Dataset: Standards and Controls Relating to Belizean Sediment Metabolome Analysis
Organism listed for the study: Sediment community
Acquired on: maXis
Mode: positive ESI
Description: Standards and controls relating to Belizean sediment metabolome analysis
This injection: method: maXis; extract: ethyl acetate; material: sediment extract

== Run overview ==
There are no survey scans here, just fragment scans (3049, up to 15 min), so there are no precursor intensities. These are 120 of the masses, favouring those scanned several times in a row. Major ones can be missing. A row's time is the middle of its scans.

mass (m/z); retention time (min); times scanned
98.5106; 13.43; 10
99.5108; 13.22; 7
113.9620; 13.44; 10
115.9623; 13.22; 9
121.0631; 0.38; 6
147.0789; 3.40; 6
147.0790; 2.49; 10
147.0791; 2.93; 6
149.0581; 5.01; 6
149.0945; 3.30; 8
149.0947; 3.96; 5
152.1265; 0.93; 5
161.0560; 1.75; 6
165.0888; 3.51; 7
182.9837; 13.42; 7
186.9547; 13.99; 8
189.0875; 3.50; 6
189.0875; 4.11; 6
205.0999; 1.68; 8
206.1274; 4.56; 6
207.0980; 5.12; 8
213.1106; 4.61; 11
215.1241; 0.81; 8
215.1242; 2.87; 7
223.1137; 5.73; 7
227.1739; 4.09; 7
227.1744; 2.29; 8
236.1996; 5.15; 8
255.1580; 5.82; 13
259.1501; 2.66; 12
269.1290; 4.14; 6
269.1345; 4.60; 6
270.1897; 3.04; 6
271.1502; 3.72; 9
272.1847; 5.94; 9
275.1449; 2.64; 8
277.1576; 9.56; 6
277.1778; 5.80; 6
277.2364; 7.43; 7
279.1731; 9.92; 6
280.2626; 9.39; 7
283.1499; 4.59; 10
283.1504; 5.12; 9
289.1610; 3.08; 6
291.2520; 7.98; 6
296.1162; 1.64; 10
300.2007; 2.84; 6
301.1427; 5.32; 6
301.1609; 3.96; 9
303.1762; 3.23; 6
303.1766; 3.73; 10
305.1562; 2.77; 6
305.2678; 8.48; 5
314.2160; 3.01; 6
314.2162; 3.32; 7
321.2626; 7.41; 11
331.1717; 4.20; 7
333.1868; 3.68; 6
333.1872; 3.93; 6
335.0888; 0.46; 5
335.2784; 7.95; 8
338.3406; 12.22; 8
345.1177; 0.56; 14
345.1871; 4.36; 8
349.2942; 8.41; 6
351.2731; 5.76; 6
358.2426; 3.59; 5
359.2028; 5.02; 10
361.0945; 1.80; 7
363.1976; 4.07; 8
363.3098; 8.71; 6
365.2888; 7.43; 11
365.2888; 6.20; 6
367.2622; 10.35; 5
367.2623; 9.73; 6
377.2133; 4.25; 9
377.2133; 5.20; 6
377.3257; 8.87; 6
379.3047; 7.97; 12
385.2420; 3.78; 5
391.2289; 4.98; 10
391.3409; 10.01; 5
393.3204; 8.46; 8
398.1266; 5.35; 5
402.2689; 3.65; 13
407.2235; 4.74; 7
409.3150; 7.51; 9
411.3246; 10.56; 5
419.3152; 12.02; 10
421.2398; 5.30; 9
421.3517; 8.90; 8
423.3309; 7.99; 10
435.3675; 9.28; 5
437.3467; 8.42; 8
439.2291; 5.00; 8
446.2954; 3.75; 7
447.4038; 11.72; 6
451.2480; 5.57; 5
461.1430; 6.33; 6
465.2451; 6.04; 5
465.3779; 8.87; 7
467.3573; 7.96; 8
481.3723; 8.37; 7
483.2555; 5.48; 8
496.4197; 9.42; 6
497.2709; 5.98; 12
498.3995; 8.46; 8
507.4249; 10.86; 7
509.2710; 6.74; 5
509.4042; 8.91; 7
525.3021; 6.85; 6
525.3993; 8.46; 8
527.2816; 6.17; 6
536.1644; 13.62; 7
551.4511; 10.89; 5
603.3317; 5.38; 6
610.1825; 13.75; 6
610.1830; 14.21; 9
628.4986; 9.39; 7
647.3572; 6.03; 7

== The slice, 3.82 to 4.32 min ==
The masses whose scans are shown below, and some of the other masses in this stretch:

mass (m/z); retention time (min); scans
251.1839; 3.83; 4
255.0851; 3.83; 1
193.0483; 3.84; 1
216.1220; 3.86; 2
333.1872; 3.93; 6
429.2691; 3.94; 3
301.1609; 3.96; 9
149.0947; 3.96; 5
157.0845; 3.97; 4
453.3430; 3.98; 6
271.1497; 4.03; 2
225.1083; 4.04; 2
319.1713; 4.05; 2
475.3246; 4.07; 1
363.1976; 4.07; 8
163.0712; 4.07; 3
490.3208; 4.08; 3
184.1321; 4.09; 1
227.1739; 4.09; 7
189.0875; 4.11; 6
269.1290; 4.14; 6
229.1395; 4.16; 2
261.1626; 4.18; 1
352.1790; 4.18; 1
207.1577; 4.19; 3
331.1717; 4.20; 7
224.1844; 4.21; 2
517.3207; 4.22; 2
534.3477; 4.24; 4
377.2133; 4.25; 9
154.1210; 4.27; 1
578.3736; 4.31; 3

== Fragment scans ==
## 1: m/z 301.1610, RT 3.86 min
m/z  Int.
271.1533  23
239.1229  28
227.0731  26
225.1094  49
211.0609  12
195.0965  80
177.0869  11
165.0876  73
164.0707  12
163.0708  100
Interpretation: Ion C11H21N6O4+, likely [M+H]+ of C11H20N6O4; structure open.
Fragment ions:
239.1229 = C9H15N6O2+ loss of C2H6O2
225.1094 = C10H15N3O3+•
165.0876 = C6H9N6+
Ranked candidates for C11H20N6O4 [M+H]+:
COCNc1nc(NC(C)=O)nc(N(COC)COC)n1: 0.09
COCNc1nc(N(C)COC)nc(N(C=O)COC)n1: 0.03
other: 0.88

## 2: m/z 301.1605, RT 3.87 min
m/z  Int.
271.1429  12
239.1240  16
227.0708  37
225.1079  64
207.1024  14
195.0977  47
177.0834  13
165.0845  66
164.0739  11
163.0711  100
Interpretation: Tentative composition C11H21N6O4+.
Fragment ions:
239.1240 = C9H15N6O2+ loss of C2H6O2
225.1079 = C8H13N6O2+ loss of C3H8O2
195.0977 = C7H11N6O+

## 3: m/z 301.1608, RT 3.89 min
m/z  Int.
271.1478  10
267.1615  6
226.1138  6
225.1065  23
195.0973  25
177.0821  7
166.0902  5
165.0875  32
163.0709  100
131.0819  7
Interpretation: Ion C11H21N6O4+, likely [M+H]+ of C11H20N6O4; structure open. This scan alone may not settle the call.
Fragment ions:
195.0973 = C7H11N6O+
165.0875 = C6H9N6+

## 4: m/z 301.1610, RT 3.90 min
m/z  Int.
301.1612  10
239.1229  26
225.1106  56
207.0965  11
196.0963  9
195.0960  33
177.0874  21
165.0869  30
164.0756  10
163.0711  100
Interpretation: Tentative composition C11H21N6O4+. May be an in-source fragment.
Fragment ions:
301.1612 = precursor
239.1229 = C9H15N6O2+ loss of C2H6O2
207.0965 = C8H11N6O+
165.0869 = C6H9N6+

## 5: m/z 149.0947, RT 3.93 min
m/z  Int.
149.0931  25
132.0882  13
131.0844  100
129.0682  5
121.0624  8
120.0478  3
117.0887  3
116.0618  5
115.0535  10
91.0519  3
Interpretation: Ion C10H13O+, likely [M+H]+ of C10H12O; structure open.
Fragment ions:
131.0844 = C10H11+ loss of H2O
115.0535 = C9H7+

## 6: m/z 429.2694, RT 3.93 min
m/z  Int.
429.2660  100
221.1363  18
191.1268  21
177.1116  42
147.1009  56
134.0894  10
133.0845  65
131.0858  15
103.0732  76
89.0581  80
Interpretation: Ion formula C19H41O10+; adduct and structure open. This scan alone may not settle the call.
Fragment ions:
429.2660 = precursor
221.1363 = C10H21O5+
191.1268 = C9H19O4+
177.1116 = C8H17O4+
147.1009 = C7H15O3+
133.0845 = C6H13O3+

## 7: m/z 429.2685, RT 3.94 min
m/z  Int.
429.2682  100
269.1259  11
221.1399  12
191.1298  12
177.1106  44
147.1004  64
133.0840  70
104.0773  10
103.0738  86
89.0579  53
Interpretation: Ion formula C19H41O10+; adduct and structure open. This scan alone may not settle the call.
Fragment ions:
429.2682 = precursor
177.1106 = C8H17O4+
147.1004 = C7H15O3+
133.0840 = C6H13O3+
103.0738 = C5H11O2+

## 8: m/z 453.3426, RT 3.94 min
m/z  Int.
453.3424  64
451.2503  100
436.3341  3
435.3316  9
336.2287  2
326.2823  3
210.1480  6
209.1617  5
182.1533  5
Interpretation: Tentative composition C24H45N4O4+. Much of the strong signal is not assigned to this ion.

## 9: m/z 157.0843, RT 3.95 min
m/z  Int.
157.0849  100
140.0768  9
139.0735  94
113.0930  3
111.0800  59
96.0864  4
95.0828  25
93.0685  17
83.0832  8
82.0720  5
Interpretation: Precursor loses H2O to 139.0735, CH2O2 + H2O to 93.0685. Low-mass fragments fit 111.0800 C7H11O+, 93.0685 C7H9+.

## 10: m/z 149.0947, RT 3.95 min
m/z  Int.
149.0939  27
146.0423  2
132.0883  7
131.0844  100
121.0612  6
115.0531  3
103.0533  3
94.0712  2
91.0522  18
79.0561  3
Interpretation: Ion C10H13O+, likely [M+H]+ of C10H12O; structure open.
Fragment ions:
149.0939 = precursor
131.0844 = C10H11+ loss of H2O

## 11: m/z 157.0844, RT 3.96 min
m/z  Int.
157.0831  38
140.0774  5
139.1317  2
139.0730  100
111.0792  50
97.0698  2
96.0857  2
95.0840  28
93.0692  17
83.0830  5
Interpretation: Precursor loses H2O to 139.0730, CH2O2 to 111.0792. Low-mass fragments fit 93.0692 C7H9+.

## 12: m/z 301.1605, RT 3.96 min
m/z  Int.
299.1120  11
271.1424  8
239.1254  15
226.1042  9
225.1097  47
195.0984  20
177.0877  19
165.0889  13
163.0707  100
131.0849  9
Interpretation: Ion C11H21N6O4+, likely [M+H]+ of C11H20N6O4; structure open.
Fragment ions:
225.1097 = C10H15N3O3+•
195.0984 = C7H11N6O+
177.0877 = C9H11N3O+•
Ranked candidates:
COCNc1nc(N(CO)COC)nc(N(CO)COC)n1 as [M+H-H2O]+: 0.18
COCNc1nc(NC(C)=O)nc(N(COC)COC)n1 as [M+H]+: 0.07
COCN(CO)c1nc(NCO)nc(N(COC)COC)n1 as [M+H-H2O]+: 0.06
COCNc1nc(N(C)COC)nc(N(C=O)COC)n1 as [M+H]+: 0.04
other: 0.65

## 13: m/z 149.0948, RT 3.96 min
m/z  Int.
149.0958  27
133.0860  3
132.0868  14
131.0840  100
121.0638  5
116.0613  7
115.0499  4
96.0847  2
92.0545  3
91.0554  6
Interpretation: Ion C10H13O+, likely [M+H]+ of C10H12O; structure open.
Fragment ions:
149.0958 = precursor
131.0840 = C10H11+ loss of H2O
121.0638 = C8H9O+ loss of C2H4

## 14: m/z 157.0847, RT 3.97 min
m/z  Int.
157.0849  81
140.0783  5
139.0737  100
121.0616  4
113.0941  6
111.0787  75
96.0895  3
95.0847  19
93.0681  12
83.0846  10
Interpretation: Precursor loses H2O to 139.0737, CH2O2 to 111.0787, CH2O2 + H2O to 93.0681. Low-mass fragments fit 95.0847 C7H11+, 83.0846 C6H11+.

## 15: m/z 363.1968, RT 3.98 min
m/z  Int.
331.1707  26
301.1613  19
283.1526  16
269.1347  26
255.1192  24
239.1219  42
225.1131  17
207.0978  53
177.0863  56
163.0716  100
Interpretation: Tentatively COCN(CO)c1nc(N(CO)COC)nc(N(COC)COC)n1 or a related isomer (C13H26N6O6, [M+H]+). Likely class: Organonitrogen compounds.
Fragment ions:
331.1707 = C12H23N6O5+ loss of CH4O
269.1347 = C10H17N6O3+
255.1192 = C11H17N3O4+•
239.1219 = C8H19N2O6+
207.0978 = C10H13N3O2+•
163.0716 = C6H7N6+
Ranked candidates for C13H26N6O6 [M+H]+:
COCN(CO)c1nc(N(CO)COC)nc(N(COC)COC)n1: 0.44
COCN(COC)c1nc(N(CO)CO)nc(N(COC)COC)n1: 0.08
COCN(CO)c1nc(N(COC)COC)nc(N(CO)C(C)O)n1: 0.04
other: 0.44

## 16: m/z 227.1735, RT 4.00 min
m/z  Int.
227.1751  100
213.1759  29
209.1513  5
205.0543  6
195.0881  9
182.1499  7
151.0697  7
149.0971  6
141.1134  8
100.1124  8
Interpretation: Not annotated.

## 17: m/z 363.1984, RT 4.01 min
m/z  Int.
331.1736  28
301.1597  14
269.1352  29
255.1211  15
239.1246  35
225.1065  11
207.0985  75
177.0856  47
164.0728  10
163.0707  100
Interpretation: Ion C13H27N6O6+, likely [M+H]+ of C13H26N6O6; structure open. Likely class: Organonitrogen compounds.
Fragment ions:
301.1597 = C11H21N6O4+ loss of C2H6O2
269.1352 = C12H19N3O4+•
239.1246 = C11H17N3O3+•
225.1065 = C7H17N2O6+
207.0985 = C10H13N3O2+•
177.0856 = C6H13N2O4+
Ranked candidates for C13H26N6O6 [M+H]+:
COCN(CO)c1nc(N(CO)COC)nc(N(COC)COC)n1: 0.46
COCN(COC)c1nc(N(CO)CO)nc(N(COC)COC)n1: 0.23
other: 0.31

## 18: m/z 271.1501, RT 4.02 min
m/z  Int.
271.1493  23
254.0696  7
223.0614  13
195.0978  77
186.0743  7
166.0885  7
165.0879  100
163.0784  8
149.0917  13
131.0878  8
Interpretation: Tentative composition C10H19N6O3+. May be an in-source fragment.
Fragment ions:
271.1493 = precursor
195.0978 = C7H11N6O+ loss of C3H8O2
165.0879 = C6H9N6+
149.0917 = C5H13N2O3+

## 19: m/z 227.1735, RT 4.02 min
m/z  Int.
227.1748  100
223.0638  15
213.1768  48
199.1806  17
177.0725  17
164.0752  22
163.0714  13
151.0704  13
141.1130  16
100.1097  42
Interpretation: No confident match or formula.

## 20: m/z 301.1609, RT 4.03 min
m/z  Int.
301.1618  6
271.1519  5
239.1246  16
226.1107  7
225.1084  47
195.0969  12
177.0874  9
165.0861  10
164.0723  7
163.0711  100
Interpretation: Ion C11H21N6O4+, likely [M+H]+ of C11H20N6O4; structure open.
Fragment ions:
301.1618 = precursor
225.1084 = C8H13N6O2+ loss of C3H8O2
195.0969 = C7H11N6O+
165.0861 = C5H13N2O4+
Ranked candidates:
COCNc1nc(N(CO)COC)nc(N(CO)COC)n1 as [M+H-H2O]+: 0.18
COCNc1nc(NC(C)=O)nc(N(COC)COC)n1 as [M+H]+: 0.07
COCN(CO)c1nc(NCO)nc(N(COC)COC)n1 as [M+H-H2O]+: 0.06
COCNc1nc(N(C)COC)nc(N(C=O)COC)n1 as [M+H]+: 0.04
other: 0.65

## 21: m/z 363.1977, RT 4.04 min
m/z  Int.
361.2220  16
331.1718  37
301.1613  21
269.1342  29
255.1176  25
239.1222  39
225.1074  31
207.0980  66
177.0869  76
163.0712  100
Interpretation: Ion C13H27N6O6+, likely [M+H]+ of C13H26N6O6; structure open. Likely class: Organonitrogen compounds.
Fragment ions:
269.1342 = C10H17N6O3+
239.1222 = C8H19N2O6+
225.1074 = C7H17N2O6+
207.0980 = C10H13N3O2+•
177.0869 = C7H9N6+
163.0712 = C6H7N6+
Ranked candidates for C13H26N6O6 [M+H]+:
COCN(CO)c1nc(N(CO)COC)nc(N(COC)COC)n1: 0.46
COCN(COC)c1nc(N(CO)CO)nc(N(COC)COC)n1: 0.23
other: 0.31

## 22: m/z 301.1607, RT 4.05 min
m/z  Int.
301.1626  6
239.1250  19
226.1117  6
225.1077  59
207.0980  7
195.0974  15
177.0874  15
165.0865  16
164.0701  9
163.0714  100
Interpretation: Ion C11H21N6O4+, likely [M+H]+ of C11H20N6O4; structure open.
Fragment ions:
301.1626 = precursor
225.1077 = C8H13N6O2+ loss of C3H8O2
207.0980 = C8H11N6O+
195.0974 = C7H11N6O+
177.0874 = C9H11N3O+•
163.0714 = C6H7N6+
Ranked candidates:
COCNc1nc(N(CO)COC)nc(N(CO)COC)n1 as [M+H-H2O]+: 0.18
COCNc1nc(NC(C)=O)nc(N(COC)COC)n1 as [M+H]+: 0.07
COCN(CO)c1nc(NCO)nc(N(COC)COC)n1 as [M+H-H2O]+: 0.06
COCNc1nc(N(C)COC)nc(N(C=O)COC)n1 as [M+H]+: 0.04
other: 0.65

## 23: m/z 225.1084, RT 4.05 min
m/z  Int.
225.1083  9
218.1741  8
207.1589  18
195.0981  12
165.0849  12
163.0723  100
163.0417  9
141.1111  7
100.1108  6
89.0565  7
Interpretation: Precursor loses CH2O to 195.0981.

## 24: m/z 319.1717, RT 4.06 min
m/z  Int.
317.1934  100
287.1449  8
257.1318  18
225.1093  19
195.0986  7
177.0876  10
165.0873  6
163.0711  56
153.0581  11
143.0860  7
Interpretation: Tentative composition C11H23N6O5+. This ion alone may not settle the call.

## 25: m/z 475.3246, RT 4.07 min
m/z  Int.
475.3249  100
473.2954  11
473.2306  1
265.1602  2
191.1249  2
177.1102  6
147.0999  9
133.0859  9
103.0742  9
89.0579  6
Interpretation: Tentative composition C24H44N4NaO4+. This ion alone may not settle the call.
Fragment ions:
475.3249 = precursor
191.1249 = C8H16N4Na+
147.0999 = C7H15O3+
103.0742 = C5H11O2+

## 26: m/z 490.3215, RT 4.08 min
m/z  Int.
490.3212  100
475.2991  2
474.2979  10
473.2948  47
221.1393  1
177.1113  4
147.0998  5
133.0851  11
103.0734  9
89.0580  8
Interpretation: Tentative composition C21H48NO11+. This scan alone may not settle the call.

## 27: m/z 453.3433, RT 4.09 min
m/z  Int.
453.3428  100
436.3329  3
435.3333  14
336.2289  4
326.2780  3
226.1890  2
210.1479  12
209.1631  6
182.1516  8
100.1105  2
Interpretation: Ion formula C24H45N4O4+; adduct and structure open. Likely class: Lactams.
Fragment ions:
453.3428 = precursor
326.2780 = C18H36N3O2+
226.1890 = C12H24N3O+
210.1479 = C12H20NO2+
209.1631 = C12H21N2O+
100.1105 = C6H14N+

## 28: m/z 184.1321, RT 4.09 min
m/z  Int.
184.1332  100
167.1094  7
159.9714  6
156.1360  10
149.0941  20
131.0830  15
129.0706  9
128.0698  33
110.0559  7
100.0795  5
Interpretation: Precursor loses CO to 156.1360, H2O + NH3 to 149.0941, C4H8 to 128.0698. Low-mass fragments fit 128.0698 C6H10NO2+.

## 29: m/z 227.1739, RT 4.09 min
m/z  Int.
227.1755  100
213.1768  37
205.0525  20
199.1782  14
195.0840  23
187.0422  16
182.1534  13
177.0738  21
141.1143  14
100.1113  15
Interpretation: Precursor loses CO to 199.1782. Low-mass fragments fit 100.1113 C6H14N+.

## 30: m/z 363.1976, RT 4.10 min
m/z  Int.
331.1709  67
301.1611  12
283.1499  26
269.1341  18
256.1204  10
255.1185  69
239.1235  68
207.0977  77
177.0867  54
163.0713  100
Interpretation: Tentatively COCN(CO)c1nc(N(CO)COC)nc(N(COC)COC)n1 or a related isomer (C13H26N6O6, [M+H]+). Likely class: Organonitrogen compounds.
Fragment ions:
331.1709 = C12H23N6O5+ loss of CH4O
283.1499 = C11H19N6O3+
269.1341 = C10H17N6O3+
255.1185 = C11H17N3O4+•
163.0713 = C6H7N6+
Ranked candidates for C13H26N6O6 [M+H]+:
COCN(CO)c1nc(N(CO)COC)nc(N(COC)COC)n1: 0.46
COCN(COC)c1nc(N(CO)CO)nc(N(COC)COC)n1: 0.08
COCN(CO)c1nc(N(COC)COC)nc(N(CO)C(C)O)n1: 0.04
other: 0.42

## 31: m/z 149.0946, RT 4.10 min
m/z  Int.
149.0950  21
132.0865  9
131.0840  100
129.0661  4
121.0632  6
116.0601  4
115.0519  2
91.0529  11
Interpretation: Ion C10H13O+, likely [M+H]+ of C10H12O; structure open.
Fragment ions:
149.0950 = precursor
131.0840 = C10H11+ loss of H2O
121.0632 = C8H9O+ loss of C2H4
91.0529 = C7H7+ loss of C3H6O

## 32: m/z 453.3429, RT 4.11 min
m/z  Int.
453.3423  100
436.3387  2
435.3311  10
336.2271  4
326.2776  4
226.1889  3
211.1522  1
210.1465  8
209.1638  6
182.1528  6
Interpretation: Ion formula C24H45N4O4+; adduct and structure open. Likely class: Lactams.
Fragment ions:
453.3423 = precursor
436.3387 = C24H44N4O3+•
435.3311 = C24H43N4O3+ loss of H2O
326.2776 = C18H36N3O2+
226.1889 = C12H24N3O+
210.1465 = C12H20NO2+
209.1638 = C12H21N2O+
182.1528 = C11H20NO+

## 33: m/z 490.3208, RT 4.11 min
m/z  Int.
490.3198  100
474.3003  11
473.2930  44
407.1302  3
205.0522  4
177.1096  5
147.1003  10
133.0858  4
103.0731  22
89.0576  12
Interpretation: Tentative composition C21H48NO11+. This scan alone may not settle the call.
Fragment ions:
490.3198 = precursor
473.2930 = C21H45O11+ loss of NH3
147.1003 = C7H15O3+
133.0858 = C6H13O3+
Ranked candidates for C21H44O11 [M+NH4]+:
COCCOCCOCCOCCOCCOCCOCCOCCOCCOCCO: 0.26
OCCCOCCOCCOCCOCCOCCOCCOCCOCCOCCO (in silico): 0.03
other: 0.71

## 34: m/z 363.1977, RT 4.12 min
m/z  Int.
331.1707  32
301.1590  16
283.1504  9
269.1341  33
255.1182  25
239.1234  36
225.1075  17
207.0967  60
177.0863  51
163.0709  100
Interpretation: Tentatively COCN(CO)c1nc(N(CO)COC)nc(N(COC)COC)n1 or a related isomer (C13H26N6O6, [M+H]+). Likely class: Organonitrogen compounds.
Fragment ions:
331.1707 = C12H23N6O5+ loss of CH4O
301.1590 = C11H21N6O4+ loss of C2H6O2
269.1341 = C10H17N6O3+
225.1075 = C7H17N2O6+
207.0967 = C7H15N2O5+
Ranked candidates for C13H26N6O6 [M+H]+:
COCN(CO)c1nc(N(CO)COC)nc(N(COC)COC)n1: 0.45
COCN(COC)c1nc(N(CO)CO)nc(N(COC)COC)n1: 0.08
COCN(CO)c1nc(N(COC)COC)nc(N(CO)C(C)O)n1: 0.04
other: 0.43

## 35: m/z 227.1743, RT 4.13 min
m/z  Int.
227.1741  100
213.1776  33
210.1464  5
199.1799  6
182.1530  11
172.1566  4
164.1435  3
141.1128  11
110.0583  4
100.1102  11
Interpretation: Precursor loses NH3 to 210.1464, CH3NO to 182.1530.

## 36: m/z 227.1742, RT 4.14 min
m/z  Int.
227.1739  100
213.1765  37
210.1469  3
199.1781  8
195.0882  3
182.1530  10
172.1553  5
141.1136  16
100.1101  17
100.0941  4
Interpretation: Precursor loses CO to 199.1781, CH3NO to 182.1530.

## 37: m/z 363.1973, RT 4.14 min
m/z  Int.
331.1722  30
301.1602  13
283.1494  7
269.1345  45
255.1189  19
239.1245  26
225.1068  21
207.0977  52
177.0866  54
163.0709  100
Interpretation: Ion C13H27N6O6+, likely [M+H]+ of C13H26N6O6; structure open. Likely class: Organonitrogen compounds.
Fragment ions:
301.1602 = C11H21N6O4+ loss of C2H6O2
283.1494 = C11H19N6O3+
269.1345 = C10H17N6O3+
255.1189 = C11H17N3O4+•
239.1245 = C11H17N3O3+•
225.1068 = C7H17N2O6+
Ranked candidates for C13H26N6O6 [M+H]+:
COCN(CO)c1nc(N(CO)COC)nc(N(COC)COC)n1: 0.46
COCN(COC)c1nc(N(CO)CO)nc(N(COC)COC)n1: 0.23
other: 0.31

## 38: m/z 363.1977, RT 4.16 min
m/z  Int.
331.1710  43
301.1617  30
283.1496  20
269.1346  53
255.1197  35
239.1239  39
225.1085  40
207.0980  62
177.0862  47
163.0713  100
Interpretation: Ion C13H27N6O6+, likely [M+H]+ of C13H26N6O6; structure open. Likely class: Organonitrogen compounds.
Fragment ions:
331.1710 = C12H23N6O5+ loss of CH4O
283.1496 = C11H19N6O3+
269.1346 = C10H17N6O3+
255.1197 = C11H17N3O4+•
239.1239 = C11H17N3O3+•
225.1085 = C10H15N3O3+•
207.0980 = C10H13N3O2+•
163.0713 = C6H7N6+
Ranked candidates for C13H26N6O6 [M+H]+:
COCN(CO)c1nc(N(CO)COC)nc(N(COC)COC)n1: 0.46
COCN(COC)c1nc(N(CO)CO)nc(N(COC)COC)n1: 0.23
other: 0.31

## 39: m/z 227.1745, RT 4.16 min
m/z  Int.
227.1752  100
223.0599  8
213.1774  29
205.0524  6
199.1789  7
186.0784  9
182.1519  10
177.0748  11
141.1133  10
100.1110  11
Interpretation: Ion formula C12H23N2O2+; adduct and structure open. This scan alone may not settle the call.

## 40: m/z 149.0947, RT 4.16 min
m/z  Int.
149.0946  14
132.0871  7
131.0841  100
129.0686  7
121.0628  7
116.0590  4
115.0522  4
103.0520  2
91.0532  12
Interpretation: Ion C10H13O+, likely [M+H]+ of C10H12O; structure open.
Fragment ions:
149.0946 = precursor
131.0841 = C10H11+ loss of H2O
91.0532 = C7H7+ loss of C3H6O

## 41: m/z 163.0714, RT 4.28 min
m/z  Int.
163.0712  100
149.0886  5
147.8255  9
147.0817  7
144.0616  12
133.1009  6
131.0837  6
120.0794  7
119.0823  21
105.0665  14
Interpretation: Tentative composition C5H11N2O4+. May be an in-source fragment.

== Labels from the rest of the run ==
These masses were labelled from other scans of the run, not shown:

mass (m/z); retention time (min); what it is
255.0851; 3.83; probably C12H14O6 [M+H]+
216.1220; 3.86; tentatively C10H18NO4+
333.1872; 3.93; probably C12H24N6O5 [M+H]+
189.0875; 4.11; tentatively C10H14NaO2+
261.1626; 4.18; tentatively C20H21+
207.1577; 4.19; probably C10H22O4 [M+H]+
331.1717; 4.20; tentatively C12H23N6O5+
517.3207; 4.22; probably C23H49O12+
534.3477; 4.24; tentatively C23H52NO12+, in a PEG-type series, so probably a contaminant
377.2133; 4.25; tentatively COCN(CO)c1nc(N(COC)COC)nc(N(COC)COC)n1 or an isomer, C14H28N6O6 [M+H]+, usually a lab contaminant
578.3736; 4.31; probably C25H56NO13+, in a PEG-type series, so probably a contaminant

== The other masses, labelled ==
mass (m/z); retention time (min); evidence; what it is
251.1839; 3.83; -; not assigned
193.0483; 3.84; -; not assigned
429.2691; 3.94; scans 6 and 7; probably C19H41O10+, in a PEG-type series, so probably a contaminant
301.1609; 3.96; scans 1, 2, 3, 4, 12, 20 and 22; probably C11H20N6O4 [M+H]+
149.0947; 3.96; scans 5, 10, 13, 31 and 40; probably C10H12O [M+H]+
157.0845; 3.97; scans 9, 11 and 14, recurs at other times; not assigned (perhaps background, or a peak's tail)
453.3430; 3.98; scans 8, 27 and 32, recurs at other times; tentatively C24H45N4O4+ (the spectrum may be mixed) (perhaps background, or a peak's tail)
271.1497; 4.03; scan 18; tentatively C10H19N6O3+
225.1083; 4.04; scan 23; not assigned
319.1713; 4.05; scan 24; tentatively C11H23N6O5+
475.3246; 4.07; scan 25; tentatively C24H44N4NaO4+
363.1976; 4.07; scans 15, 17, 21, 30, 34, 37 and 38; tentatively COCN(CO)c1nc(N(CO)COC)nc(N(COC)COC)n1 or an isomer, C13H26N6O6 [M+H]+, usually a lab contaminant
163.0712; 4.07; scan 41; tentatively C5H11N2O4+
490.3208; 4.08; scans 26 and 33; tentatively C21H48NO11+, in a PEG-type series, so probably a contaminant
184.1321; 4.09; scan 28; not assigned
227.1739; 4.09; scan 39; probably C12H23N2O2+
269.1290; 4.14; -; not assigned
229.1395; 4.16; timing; probably [M+Na]+ of the molecule that gives 207.1577 (C10H22O4)
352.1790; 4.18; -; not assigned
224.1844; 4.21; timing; probably [M+NH4]+ of the molecule that gives 207.1577 (C10H22O4)
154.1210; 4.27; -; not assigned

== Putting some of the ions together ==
- At 4.19 min, 3 masses probably come from one molecule, C10H22O4: 207.1577 [M+H]+, 229.1395 [M+Na]+ and 224.1844 [M+NH4]+.